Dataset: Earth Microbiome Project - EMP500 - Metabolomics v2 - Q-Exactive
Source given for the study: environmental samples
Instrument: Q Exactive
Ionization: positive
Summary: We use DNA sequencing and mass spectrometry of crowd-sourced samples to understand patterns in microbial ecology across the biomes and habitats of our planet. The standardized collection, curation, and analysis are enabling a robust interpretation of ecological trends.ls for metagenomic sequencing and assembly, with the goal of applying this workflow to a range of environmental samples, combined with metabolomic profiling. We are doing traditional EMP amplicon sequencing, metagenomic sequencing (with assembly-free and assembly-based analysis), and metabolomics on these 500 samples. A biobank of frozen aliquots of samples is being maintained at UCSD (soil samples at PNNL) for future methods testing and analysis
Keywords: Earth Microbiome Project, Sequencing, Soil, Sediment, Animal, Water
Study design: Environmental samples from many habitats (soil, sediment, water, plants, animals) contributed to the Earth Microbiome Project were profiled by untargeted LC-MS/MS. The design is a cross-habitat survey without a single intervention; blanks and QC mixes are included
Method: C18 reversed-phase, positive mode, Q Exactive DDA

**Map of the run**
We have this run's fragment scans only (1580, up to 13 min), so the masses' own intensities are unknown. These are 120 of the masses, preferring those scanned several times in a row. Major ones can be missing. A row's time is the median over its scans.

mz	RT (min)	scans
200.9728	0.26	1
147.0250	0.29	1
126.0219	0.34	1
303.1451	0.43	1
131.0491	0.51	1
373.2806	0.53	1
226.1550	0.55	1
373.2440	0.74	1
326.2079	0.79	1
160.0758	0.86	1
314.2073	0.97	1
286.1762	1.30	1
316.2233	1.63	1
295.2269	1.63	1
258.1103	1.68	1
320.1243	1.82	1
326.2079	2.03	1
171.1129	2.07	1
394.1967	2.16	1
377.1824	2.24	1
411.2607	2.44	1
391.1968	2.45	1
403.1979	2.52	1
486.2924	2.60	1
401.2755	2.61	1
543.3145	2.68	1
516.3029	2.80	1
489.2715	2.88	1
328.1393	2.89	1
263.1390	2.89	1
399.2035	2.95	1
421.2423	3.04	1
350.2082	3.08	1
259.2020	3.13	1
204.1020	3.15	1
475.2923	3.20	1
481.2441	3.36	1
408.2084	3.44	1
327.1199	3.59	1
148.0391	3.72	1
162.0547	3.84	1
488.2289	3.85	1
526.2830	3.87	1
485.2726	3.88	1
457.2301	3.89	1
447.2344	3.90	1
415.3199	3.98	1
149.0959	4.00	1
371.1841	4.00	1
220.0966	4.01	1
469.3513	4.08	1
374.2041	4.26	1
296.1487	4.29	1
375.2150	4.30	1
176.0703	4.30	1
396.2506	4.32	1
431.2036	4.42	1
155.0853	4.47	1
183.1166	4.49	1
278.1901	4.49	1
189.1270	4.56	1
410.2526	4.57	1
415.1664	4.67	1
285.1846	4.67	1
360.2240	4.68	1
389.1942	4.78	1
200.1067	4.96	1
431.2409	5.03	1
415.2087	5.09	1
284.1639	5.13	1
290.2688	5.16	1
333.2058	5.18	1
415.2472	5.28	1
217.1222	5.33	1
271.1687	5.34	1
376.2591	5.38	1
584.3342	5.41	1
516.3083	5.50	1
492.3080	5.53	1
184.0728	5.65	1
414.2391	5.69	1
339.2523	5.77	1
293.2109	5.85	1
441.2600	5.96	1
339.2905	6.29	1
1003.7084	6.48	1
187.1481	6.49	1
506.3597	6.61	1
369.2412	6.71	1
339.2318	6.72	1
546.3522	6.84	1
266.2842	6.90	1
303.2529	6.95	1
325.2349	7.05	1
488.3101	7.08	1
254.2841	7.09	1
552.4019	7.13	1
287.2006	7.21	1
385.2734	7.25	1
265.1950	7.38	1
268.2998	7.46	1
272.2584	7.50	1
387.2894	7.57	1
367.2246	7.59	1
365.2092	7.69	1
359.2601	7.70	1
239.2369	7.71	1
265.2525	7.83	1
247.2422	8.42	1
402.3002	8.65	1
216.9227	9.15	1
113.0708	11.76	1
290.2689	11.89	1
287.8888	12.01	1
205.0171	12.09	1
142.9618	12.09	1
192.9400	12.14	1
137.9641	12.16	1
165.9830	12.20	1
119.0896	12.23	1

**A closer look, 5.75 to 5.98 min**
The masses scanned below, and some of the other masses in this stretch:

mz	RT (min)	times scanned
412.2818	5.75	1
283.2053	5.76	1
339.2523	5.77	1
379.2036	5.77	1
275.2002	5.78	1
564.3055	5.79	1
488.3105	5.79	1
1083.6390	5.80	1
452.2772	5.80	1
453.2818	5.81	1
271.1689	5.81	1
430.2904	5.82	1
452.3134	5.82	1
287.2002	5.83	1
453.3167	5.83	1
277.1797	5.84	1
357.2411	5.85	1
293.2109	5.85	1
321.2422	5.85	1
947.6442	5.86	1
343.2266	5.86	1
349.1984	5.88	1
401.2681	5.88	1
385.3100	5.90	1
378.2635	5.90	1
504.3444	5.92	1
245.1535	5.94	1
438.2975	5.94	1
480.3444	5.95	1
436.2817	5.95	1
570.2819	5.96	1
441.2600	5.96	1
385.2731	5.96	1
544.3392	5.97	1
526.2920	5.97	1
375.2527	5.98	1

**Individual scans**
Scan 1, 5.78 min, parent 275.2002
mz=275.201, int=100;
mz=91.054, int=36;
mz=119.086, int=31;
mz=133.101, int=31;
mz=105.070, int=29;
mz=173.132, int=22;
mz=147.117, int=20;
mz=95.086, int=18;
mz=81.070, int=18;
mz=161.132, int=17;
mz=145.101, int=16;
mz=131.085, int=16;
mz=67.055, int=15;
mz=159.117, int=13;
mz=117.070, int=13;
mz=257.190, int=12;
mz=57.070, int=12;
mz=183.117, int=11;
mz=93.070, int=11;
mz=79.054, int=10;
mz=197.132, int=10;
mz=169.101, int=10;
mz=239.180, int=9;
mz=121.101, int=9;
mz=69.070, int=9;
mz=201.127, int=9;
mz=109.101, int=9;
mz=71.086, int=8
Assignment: Ion formula C18H27O2+; adduct and structure open. (p = 1.00).
Peak formulas, by exact mass:
- m/z 275.201 C18H27O2+ precursor
- m/z 257.190 C18H25O+
- m/z 239.180 C18H23+
- m/z 201.127 C14H17O+
- m/z 197.132 C15H17+
- m/z 173.132 C13H17+
- m/z 161.132 C12H17+
- m/z 159.117 C12H15+
- m/z 147.117 C11H15+
- m/z 145.101 C11H13+
- m/z 133.101 C10H13+
- m/z 131.085 C10H11+
- m/z 121.101 C9H13+
- m/z 119.086 C9H11+
- m/z 117.070 C9H9+
- m/z 109.101 C8H13+
- m/z 105.070 C8H9+
- m/z 95.086 C7H11+
- m/z 93.070 C7H9+
- m/z 91.054 C7H7+
- m/z 81.070 C6H9+
- m/z 79.054 C6H7+
- m/z 71.086 C5H11+
- m/z 69.070 C5H9+
- m/z 67.055 C5H7+
- m/z 57.070 C4H9+

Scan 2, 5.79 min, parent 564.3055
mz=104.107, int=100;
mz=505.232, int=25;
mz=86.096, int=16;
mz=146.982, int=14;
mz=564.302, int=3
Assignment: A weak lead: LPC 20:5, C28H48NO7P, [M+Na]+. (p = 0.51).
Peak formulas, by exact mass:
- m/z 564.302 C28H48NNaO7P+ precursor
- m/z 505.232 C25H39NaO7P+
- m/z 146.982 C2H5NaO4P+
- m/z 104.107 C5H14NO+
- m/z 86.096 C5H12N+

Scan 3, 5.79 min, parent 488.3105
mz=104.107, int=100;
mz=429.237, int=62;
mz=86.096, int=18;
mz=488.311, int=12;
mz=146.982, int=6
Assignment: Likely formula C23H48NO6P ([M+Na]+, ion C23H48NNaO6P+). (p = 0.97).
Peak formulas, by exact mass:
- m/z 488.311 C23H48NNaO6P+ precursor
- m/z 429.237 C20H39NaO6P+
- m/z 146.982 C2H5NaO4P+
- m/z 104.107 C5H14NO+
- m/z 86.096 C5H12N+

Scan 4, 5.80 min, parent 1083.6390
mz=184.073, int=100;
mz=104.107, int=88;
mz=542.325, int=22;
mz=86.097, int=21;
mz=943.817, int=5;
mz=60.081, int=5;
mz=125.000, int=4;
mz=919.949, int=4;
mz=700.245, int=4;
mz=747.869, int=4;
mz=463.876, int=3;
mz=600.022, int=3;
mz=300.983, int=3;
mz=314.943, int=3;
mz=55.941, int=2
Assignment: Comes out with scan 2, and the two masses fit one molecule, C28H48NO7P, as [M+Na]+ there and [2M+H]+ here. The ion is then C56H97N2O14P2+.
Peak formulas, by exact mass:
- m/z 184.073 C5H15NO4P+
- m/z 125.000 C2H6O4P+
- m/z 104.107 C5H14NO+
- m/z 86.097 C5H12N+
- m/z 60.081 C3H10N+

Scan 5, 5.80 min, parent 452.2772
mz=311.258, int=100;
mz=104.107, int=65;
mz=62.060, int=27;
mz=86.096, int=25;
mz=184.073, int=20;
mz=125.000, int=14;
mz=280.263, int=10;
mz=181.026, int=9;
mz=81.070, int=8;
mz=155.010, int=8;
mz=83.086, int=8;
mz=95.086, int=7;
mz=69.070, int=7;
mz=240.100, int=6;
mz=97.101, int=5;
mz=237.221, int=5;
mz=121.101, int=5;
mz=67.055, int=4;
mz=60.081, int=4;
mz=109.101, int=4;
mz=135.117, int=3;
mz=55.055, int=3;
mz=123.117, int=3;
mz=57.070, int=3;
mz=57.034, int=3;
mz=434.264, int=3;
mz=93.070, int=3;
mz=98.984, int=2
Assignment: Ion formula C21H43NO7P+; adduct and structure open. (p = 1.00).
Peak formulas, by exact mass:
- m/z 311.258 C19H35O3+
- m/z 280.263 C18H34NO+
- m/z 240.100 C8H19NO5P+
- m/z 237.221 C16H29O+
- m/z 184.073 C5H15NO4P+
- m/z 181.026 C5H10O5P+
- m/z 155.010 C3H8O5P+
- m/z 125.000 C2H6O4P+
- m/z 121.101 C9H13+
- m/z 109.101 C8H13+
- m/z 104.107 C5H14NO+
- m/z 97.101 C7H13+
- m/z 95.086 C7H11+
- m/z 86.096 C5H12N+
- m/z 83.086 C6H11+
- m/z 81.070 C6H9+
- m/z 69.070 C5H9+
- m/z 67.055 C5H7+
- m/z 62.060 C2H8NO+
- m/z 60.081 C3H10N+

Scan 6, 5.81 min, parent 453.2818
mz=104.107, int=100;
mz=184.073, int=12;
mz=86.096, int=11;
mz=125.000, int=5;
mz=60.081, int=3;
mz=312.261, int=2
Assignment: Fragments with one fitting formula: 104.107 C5H14NO+, 86.096 C5H12N+. Possible markers: 104.107 (choline).

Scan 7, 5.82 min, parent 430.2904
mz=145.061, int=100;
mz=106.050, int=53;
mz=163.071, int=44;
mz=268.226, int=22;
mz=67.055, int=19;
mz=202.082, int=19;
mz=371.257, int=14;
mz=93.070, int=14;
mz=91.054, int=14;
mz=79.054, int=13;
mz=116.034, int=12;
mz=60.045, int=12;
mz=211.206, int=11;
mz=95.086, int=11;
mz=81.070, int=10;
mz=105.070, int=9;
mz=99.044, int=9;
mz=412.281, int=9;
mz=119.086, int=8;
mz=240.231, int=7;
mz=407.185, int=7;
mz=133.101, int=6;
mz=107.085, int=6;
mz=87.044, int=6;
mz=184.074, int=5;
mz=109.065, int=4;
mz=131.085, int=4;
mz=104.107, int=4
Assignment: Tentative composition C21H40N3O6+. (p = 0.53).
Peak formulas, by exact mass:
- m/z 412.281 C21H38N3O5+
- m/z 268.226 C16H30NO2+
- m/z 211.206 C14H27O+
- m/z 202.082 C7H12N3O4+
- m/z 163.071 C5H11N2O4+
- m/z 145.061 C5H9N2O3+
- m/z 133.101 C10H13+
- m/z 131.085 C10H11+
- m/z 119.086 C9H11+
- m/z 116.034 C4H6NO3+
- m/z 109.065 C7H9O+
- m/z 107.085 C8H11+
- m/z 106.050 C3H8NO3+
- m/z 105.070 C8H9+
- m/z 104.107 C5H14NO+
- m/z 99.044 C5H7O2+
- m/z 95.086 C7H11+
- m/z 93.070 C7H9+
- m/z 91.054 C7H7+
- m/z 87.044 C4H7O2+
- m/z 81.070 C6H9+
- m/z 79.054 C6H7+
- m/z 67.055 C5H7+
- m/z 60.045 C2H6NO+

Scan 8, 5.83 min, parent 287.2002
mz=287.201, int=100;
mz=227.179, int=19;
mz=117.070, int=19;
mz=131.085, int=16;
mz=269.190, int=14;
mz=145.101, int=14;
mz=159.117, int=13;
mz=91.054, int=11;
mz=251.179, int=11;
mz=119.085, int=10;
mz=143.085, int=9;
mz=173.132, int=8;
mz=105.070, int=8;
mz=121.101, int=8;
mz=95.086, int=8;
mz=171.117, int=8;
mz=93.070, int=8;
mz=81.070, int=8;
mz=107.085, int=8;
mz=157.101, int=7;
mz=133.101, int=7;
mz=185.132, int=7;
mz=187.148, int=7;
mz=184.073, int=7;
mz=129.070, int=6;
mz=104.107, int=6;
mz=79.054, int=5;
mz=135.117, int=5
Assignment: Precursor loses H2O to 269.190, 2 H2O to 251.179, C2H4O2 to 227.179. Fragments with one fitting formula: 173.132 C13H17+, 171.117 C13H15+, 159.117 C12H15+, 157.101 C12H13+, 145.101 C11H13+, 143.085 C11H11+, 135.117 C10H15+, 133.101 C10H13+, 131.085 C10H11+, 129.070 C10H9+, 121.101 C9H13+, 119.085 C9H11+, 117.070 C9H9+, 107.085 C8H11+, 105.070 C8H9+, 95.086 C7H11+, 93.070 C7H9+, 91.054 C7H7+, 81.070 C6H9+, 79.054 C6H7+. Possible markers: 91.054 (benzyl or tropylium).

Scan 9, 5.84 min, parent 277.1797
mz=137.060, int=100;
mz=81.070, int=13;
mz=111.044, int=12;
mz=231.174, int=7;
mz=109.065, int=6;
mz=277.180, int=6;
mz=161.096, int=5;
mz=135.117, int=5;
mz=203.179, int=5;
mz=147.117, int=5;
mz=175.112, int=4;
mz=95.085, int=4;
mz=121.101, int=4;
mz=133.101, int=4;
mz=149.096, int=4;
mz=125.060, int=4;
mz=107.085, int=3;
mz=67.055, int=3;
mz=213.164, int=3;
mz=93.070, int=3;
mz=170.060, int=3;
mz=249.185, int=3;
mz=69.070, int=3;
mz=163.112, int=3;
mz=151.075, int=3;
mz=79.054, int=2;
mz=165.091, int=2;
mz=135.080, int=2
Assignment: Ion formula C17H25O3+; adduct and structure open. (p = 1.00).
Peak formulas, by exact mass:
- m/z 277.180 C17H25O3+ precursor
- m/z 231.174 C16H23O+
- m/z 203.179 C15H23+
- m/z 175.112 C12H15O+
- m/z 161.096 C11H13O+
- m/z 147.117 C11H15+
- m/z 137.060 C8H9O2+
- m/z 135.117 C10H15+
- m/z 111.044 C6H7O2+
- m/z 109.065 C7H9O+
- m/z 95.085 C7H11+
- m/z 81.070 C6H9+

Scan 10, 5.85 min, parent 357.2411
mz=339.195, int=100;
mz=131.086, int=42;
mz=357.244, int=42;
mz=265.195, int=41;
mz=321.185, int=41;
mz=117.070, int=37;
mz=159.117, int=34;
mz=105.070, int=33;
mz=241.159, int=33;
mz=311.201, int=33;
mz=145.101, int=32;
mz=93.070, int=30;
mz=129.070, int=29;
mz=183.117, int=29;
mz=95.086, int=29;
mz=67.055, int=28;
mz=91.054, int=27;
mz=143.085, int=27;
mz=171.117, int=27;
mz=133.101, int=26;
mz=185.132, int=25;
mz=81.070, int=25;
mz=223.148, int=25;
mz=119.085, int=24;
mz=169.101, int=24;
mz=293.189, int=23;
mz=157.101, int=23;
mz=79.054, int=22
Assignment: Fragments with one fitting formula: 171.117 C13H15+, 169.101 C13H13+, 159.117 C12H15+, 157.101 C12H13+, 145.101 C11H13+, 143.085 C11H11+, 133.101 C10H13+, 131.086 C10H11+, 129.070 C10H9+, 119.085 C9H11+, 117.070 C9H9+, 105.070 C8H9+, 95.086 C7H11+, 93.070 C7H9+, 91.054 C7H7+, 81.070 C6H9+, 79.054 C6H7+, 67.055 C5H7+. Possible markers: 91.054 (benzyl or tropylium).

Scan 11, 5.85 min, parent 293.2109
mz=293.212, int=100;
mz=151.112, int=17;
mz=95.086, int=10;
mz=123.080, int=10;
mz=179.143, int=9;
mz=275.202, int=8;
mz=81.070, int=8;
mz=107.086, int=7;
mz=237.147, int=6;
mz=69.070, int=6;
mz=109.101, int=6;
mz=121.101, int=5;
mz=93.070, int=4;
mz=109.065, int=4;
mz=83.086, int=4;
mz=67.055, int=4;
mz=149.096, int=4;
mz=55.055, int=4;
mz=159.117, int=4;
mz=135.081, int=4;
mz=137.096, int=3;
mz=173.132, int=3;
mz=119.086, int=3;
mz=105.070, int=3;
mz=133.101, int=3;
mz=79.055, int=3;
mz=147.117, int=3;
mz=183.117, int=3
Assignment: Ion formula C18H29O3+; adduct and structure open. (p = 1.00).
Peak formulas, by exact mass:
- m/z 293.212 C18H29O3+ precursor
- m/z 179.143 C12H19O+
- m/z 173.132 C13H17+
- m/z 159.117 C12H15+
- m/z 151.112 C10H15O+
- m/z 149.096 C10H13O+
- m/z 147.117 C11H15+
- m/z 137.096 C9H13O+
- m/z 135.081 C9H11O+
- m/z 133.101 C10H13+
- m/z 123.080 C8H11O+
- m/z 121.101 C9H13+
- m/z 119.086 C9H11+
- m/z 109.101 C8H13+
- m/z 109.065 C7H9O+
- m/z 107.086 C8H11+
- m/z 105.070 C8H9+
- m/z 95.086 C7H11+
- m/z 93.070 C7H9+
- m/z 83.086 C6H11+
- m/z 81.070 C6H9+
- m/z 79.055 C6H7+
- m/z 69.070 C5H9+
- m/z 67.055 C5H7+
- m/z 55.055 C4H7+

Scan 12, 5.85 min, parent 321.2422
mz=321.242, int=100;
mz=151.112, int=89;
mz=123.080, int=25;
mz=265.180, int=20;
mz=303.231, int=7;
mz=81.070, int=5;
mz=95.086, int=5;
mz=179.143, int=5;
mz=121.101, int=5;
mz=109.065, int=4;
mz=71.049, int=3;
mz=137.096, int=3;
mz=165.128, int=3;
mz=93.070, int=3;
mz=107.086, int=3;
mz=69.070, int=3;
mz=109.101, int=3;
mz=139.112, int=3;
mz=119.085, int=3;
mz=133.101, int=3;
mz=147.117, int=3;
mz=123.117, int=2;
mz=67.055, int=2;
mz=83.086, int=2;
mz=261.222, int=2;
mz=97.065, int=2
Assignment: Ion formula C20H33O3+; adduct and structure open. (p = 1.00).
Peak formulas, by exact mass:
- m/z 321.242 C20H33O3+ precursor
- m/z 303.231 C20H31O2+
- m/z 265.180 C16H25O3+
- m/z 179.143 C12H19O+
- m/z 151.112 C10H15O+
- m/z 123.080 C8H11O+
- m/z 121.101 C9H13+
- m/z 109.065 C7H9O+
- m/z 95.086 C7H11+
- m/z 81.070 C6H9+

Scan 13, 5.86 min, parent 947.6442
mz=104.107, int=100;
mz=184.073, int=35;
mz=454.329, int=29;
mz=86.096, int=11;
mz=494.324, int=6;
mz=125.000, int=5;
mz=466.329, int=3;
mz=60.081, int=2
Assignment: Fragments with one fitting formula: 104.107 C5H14NO+, 86.096 C5H12N+. Possible markers: 104.107 (choline).

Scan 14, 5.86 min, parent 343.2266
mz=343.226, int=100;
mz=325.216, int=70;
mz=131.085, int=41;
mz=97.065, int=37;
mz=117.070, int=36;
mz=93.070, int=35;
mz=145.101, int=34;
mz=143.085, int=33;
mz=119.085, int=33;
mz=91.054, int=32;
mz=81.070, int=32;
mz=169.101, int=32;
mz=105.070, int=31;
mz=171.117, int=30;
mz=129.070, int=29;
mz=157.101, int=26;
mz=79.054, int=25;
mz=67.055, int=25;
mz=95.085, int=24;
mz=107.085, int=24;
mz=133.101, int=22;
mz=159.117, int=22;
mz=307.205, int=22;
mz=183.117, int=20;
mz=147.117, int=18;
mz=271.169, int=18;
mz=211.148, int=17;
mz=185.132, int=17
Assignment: Ion formula C22H31O3+; adduct and structure open. (p = 1.00).
Peak formulas, by exact mass:
- m/z 343.226 C22H31O3+ precursor
- m/z 325.216 C22H29O2+
- m/z 307.205 C22H27O+
- m/z 271.169 C18H23O2+
- m/z 211.148 C16H19+
- m/z 185.132 C14H17+
- m/z 183.117 C14H15+
- m/z 171.117 C13H15+
- m/z 169.101 C13H13+
- m/z 159.117 C12H15+
- m/z 157.101 C12H13+
- m/z 147.117 C11H15+
- m/z 145.101 C11H13+
- m/z 143.085 C11H11+
- m/z 133.101 C10H13+
- m/z 131.085 C10H11+
- m/z 129.070 C10H9+
- m/z 119.085 C9H11+
- m/z 117.070 C9H9+
- m/z 107.085 C8H11+
- m/z 105.070 C8H9+
- m/z 97.065 C6H9O+
- m/z 95.085 C7H11+
- m/z 93.070 C7H9+
- m/z 91.054 C7H7+
- m/z 81.070 C6H9+
- m/z 79.054 C6H7+
- m/z 67.055 C5H7+

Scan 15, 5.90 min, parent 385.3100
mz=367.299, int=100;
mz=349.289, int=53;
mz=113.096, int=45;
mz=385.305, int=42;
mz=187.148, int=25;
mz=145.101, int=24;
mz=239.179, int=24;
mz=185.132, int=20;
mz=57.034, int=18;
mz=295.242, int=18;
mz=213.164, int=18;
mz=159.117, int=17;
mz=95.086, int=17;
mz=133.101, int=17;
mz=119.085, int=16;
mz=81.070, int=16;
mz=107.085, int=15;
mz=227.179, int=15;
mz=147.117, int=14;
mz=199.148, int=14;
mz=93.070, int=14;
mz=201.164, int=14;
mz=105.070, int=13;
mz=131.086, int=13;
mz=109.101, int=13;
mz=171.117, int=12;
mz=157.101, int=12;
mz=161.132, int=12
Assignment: Likely formula C26H44O4 ([M+H-2H2O]+, ion C26H41O2+). (p = 0.70). Likely class: Steroids and steroid derivatives.
Chance of each structure for C26H44O4 [M+H-2H2O]+:
- 0.42 CCC(=O)CCC(C)C1CCC2C3C(O)CC4CC(O)CCC4(C)C3CC(O)C12C
- 0.05 CCC(=O)CCC(C)C1CCC2C3CC(O)C4CC(O)CCC4(C)C3CC(O)C12C
- 0.04 CC(=O)CCC(C)C1CCC2C3C(O)CC4(C)CC(O)CCC4(C)C3CC(O)C12C
- 0.03 CCC(=O)CCC(C)C1CCC2C3CC(O)C4(O)CC(O)CCC4(C)C3CCC12C (in silico)
- 0.46 not listed
Peak formulas, by exact mass:
- m/z 367.299 C26H39O+
- m/z 349.289 C26H37+
- m/z 295.242 C22H31+
- m/z 239.179 C18H23+
- m/z 227.179 C17H23+
- m/z 213.164 C16H21+
- m/z 201.164 C15H21+
- m/z 199.148 C15H19+
- m/z 187.148 C14H19+
- m/z 185.132 C14H17+
- m/z 171.117 C13H15+
- m/z 161.132 C12H17+
- m/z 159.117 C12H15+
- m/z 157.101 C12H13+
- m/z 147.117 C11H15+
- m/z 145.101 C11H13+
- m/z 133.101 C10H13+
- m/z 131.086 C10H11+
- m/z 119.085 C9H11+
- m/z 113.096 C7H13O+
- m/z 109.101 C8H13+
- m/z 107.085 C8H11+
- m/z 105.070 C8H9+
- m/z 95.086 C7H11+
- m/z 93.070 C7H9+
- m/z 81.070 C6H9+
- m/z 57.034 C3H5O+

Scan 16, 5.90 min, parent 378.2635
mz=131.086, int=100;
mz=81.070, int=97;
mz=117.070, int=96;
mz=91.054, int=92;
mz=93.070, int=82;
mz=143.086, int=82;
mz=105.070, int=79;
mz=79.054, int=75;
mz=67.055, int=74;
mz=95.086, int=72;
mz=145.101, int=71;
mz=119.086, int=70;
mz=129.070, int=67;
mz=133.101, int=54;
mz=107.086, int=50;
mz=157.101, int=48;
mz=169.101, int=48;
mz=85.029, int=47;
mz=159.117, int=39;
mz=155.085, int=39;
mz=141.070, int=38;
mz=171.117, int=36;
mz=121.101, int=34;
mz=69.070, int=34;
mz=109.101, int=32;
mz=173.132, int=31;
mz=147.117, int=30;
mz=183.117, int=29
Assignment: Ion formula C22H36NO4+; adduct and structure open. (p = 1.00).
Peak formulas, by exact mass:
- m/z 183.117 C14H15+
- m/z 173.132 C13H17+
- m/z 171.117 C13H15+
- m/z 169.101 C13H13+
- m/z 159.117 C12H15+
- m/z 157.101 C12H13+
- m/z 155.085 C12H11+
- m/z 147.117 C11H15+
- m/z 145.101 C11H13+
- m/z 143.086 C11H11+
- m/z 141.070 C11H9+
- m/z 133.101 C10H13+
- m/z 131.086 C10H11+
- m/z 129.070 C10H9+
- m/z 121.101 C9H13+
- m/z 119.086 C9H11+
- m/z 117.070 C9H9+
- m/z 109.101 C8H13+
- m/z 107.086 C8H11+
- m/z 105.070 C8H9+
- m/z 95.086 C7H11+
- m/z 93.070 C7H9+
- m/z 91.054 C7H7+
- m/z 85.029 C4H5O2+
- m/z 81.070 C6H9+
- m/z 79.054 C6H7+
- m/z 69.070 C5H9+
- m/z 67.055 C5H7+

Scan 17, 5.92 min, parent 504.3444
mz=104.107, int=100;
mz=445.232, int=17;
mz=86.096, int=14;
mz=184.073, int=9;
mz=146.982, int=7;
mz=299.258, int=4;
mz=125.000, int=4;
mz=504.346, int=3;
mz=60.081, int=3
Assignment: Likely formula C26H50NO6P ([M+H]+, ion C26H51NO6P+). (p = 0.90).
Peak formulas, by exact mass:
- m/z 504.346 C26H51NO6P+ precursor
- m/z 299.258 C18H35O3+
- m/z 184.073 C5H15NO4P+
- m/z 104.107 C5H14NO+
- m/z 86.096 C5H12N+

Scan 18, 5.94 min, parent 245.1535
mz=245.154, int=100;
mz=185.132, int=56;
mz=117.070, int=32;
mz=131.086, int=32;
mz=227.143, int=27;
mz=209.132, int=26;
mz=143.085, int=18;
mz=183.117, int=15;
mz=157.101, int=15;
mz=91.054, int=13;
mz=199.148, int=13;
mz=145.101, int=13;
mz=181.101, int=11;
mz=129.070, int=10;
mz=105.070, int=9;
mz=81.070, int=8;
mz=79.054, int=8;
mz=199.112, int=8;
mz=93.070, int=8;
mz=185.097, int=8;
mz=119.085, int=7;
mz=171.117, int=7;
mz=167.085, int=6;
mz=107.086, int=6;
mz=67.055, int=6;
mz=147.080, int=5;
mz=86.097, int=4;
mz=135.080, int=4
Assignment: Ion formula C16H21O2+; adduct and structure open. (p = 1.00).
Peak formulas, by exact mass:
- m/z 245.154 C16H21O2+ precursor
- m/z 227.143 C16H19O+
- m/z 209.132 C16H17+
- m/z 199.148 C15H19+
- m/z 199.112 C14H15O+
- m/z 185.132 C14H17+
- m/z 185.097 C13H13O+
- m/z 183.117 C14H15+
- m/z 181.101 C14H13+
- m/z 171.117 C13H15+
- m/z 167.085 C13H11+
- m/z 157.101 C12H13+
- m/z 147.080 C10H11O+
- m/z 145.101 C11H13+
- m/z 143.085 C11H11+
- m/z 135.080 C9H11O+
- m/z 131.086 C10H11+
- m/z 129.070 C10H9+
- m/z 119.085 C9H11+
- m/z 117.070 C9H9+
- m/z 107.086 C8H11+
- m/z 105.070 C8H9+
- m/z 93.070 C7H9+
- m/z 91.054 C7H7+
- m/z 81.070 C6H9+
- m/z 79.054 C6H7+
- m/z 67.055 C5H7+

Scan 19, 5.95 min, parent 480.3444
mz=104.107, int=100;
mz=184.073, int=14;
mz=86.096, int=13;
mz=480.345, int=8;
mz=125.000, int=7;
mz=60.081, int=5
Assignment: Ion formula C24H51NO6P+; adduct and structure open. (p = 1.00). Likely class: Glycerophospholipids.
Peak formulas, by exact mass:
- m/z 480.345 C24H51NO6P+ precursor
- m/z 184.073 C5H15NO4P+
- m/z 125.000 C2H6O4P+
- m/z 104.107 C5H14NO+
- m/z 86.096 C5H12N+
- m/z 60.081 C3H10N+

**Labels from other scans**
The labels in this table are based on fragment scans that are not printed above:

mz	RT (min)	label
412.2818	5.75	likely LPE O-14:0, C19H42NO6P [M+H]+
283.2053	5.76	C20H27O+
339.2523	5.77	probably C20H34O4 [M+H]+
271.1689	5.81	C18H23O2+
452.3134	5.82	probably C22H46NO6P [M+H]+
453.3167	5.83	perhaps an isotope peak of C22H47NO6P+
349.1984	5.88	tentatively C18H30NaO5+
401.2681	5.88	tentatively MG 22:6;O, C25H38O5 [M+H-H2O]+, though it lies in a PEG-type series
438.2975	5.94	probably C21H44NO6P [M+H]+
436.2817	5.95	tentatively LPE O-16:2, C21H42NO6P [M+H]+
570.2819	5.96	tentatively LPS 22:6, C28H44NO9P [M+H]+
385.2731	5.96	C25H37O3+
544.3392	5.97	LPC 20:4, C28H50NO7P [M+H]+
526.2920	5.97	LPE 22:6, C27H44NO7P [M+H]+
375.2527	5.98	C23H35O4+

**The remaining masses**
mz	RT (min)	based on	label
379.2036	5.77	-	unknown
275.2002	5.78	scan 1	C18H27O2+
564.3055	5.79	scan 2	tentatively LPC 20:5, C28H48NO7P [M+Na]+
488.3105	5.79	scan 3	probably C23H48NO6P [M+Na]+
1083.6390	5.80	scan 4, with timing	probably [2M+H]+ of the molecule that gives 564.3055 (tentatively LPC 20:5)
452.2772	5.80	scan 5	C21H43NO7P+
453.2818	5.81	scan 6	unknown
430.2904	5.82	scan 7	tentatively C21H40N3O6+
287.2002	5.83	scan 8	unknown
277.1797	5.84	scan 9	C17H25O3+
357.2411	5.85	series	likely a PEG-type polymer or detergent, in a series with steps of C2H4O
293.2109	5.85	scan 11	C18H29O3+
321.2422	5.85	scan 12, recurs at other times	C20H33O3+ (perhaps background, or a peak's tail)
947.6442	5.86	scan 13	unknown
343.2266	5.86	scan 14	C22H31O3+
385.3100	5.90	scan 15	probably C26H44O4 [M+H-2H2O]+
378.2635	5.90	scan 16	C22H36NO4+
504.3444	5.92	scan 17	probably C26H50NO6P [M+H]+
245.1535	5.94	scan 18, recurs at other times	C16H21O2+ (perhaps background, or a peak's tail)
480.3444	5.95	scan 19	C24H51NO6P+
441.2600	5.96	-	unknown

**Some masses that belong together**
- At 5.79 min, 2 masses probably come from one molecule, tentatively LPC 20:5 (C28H48NO7P): 564.3055 [M+Na]+ and 1083.6390 [2M+H]+.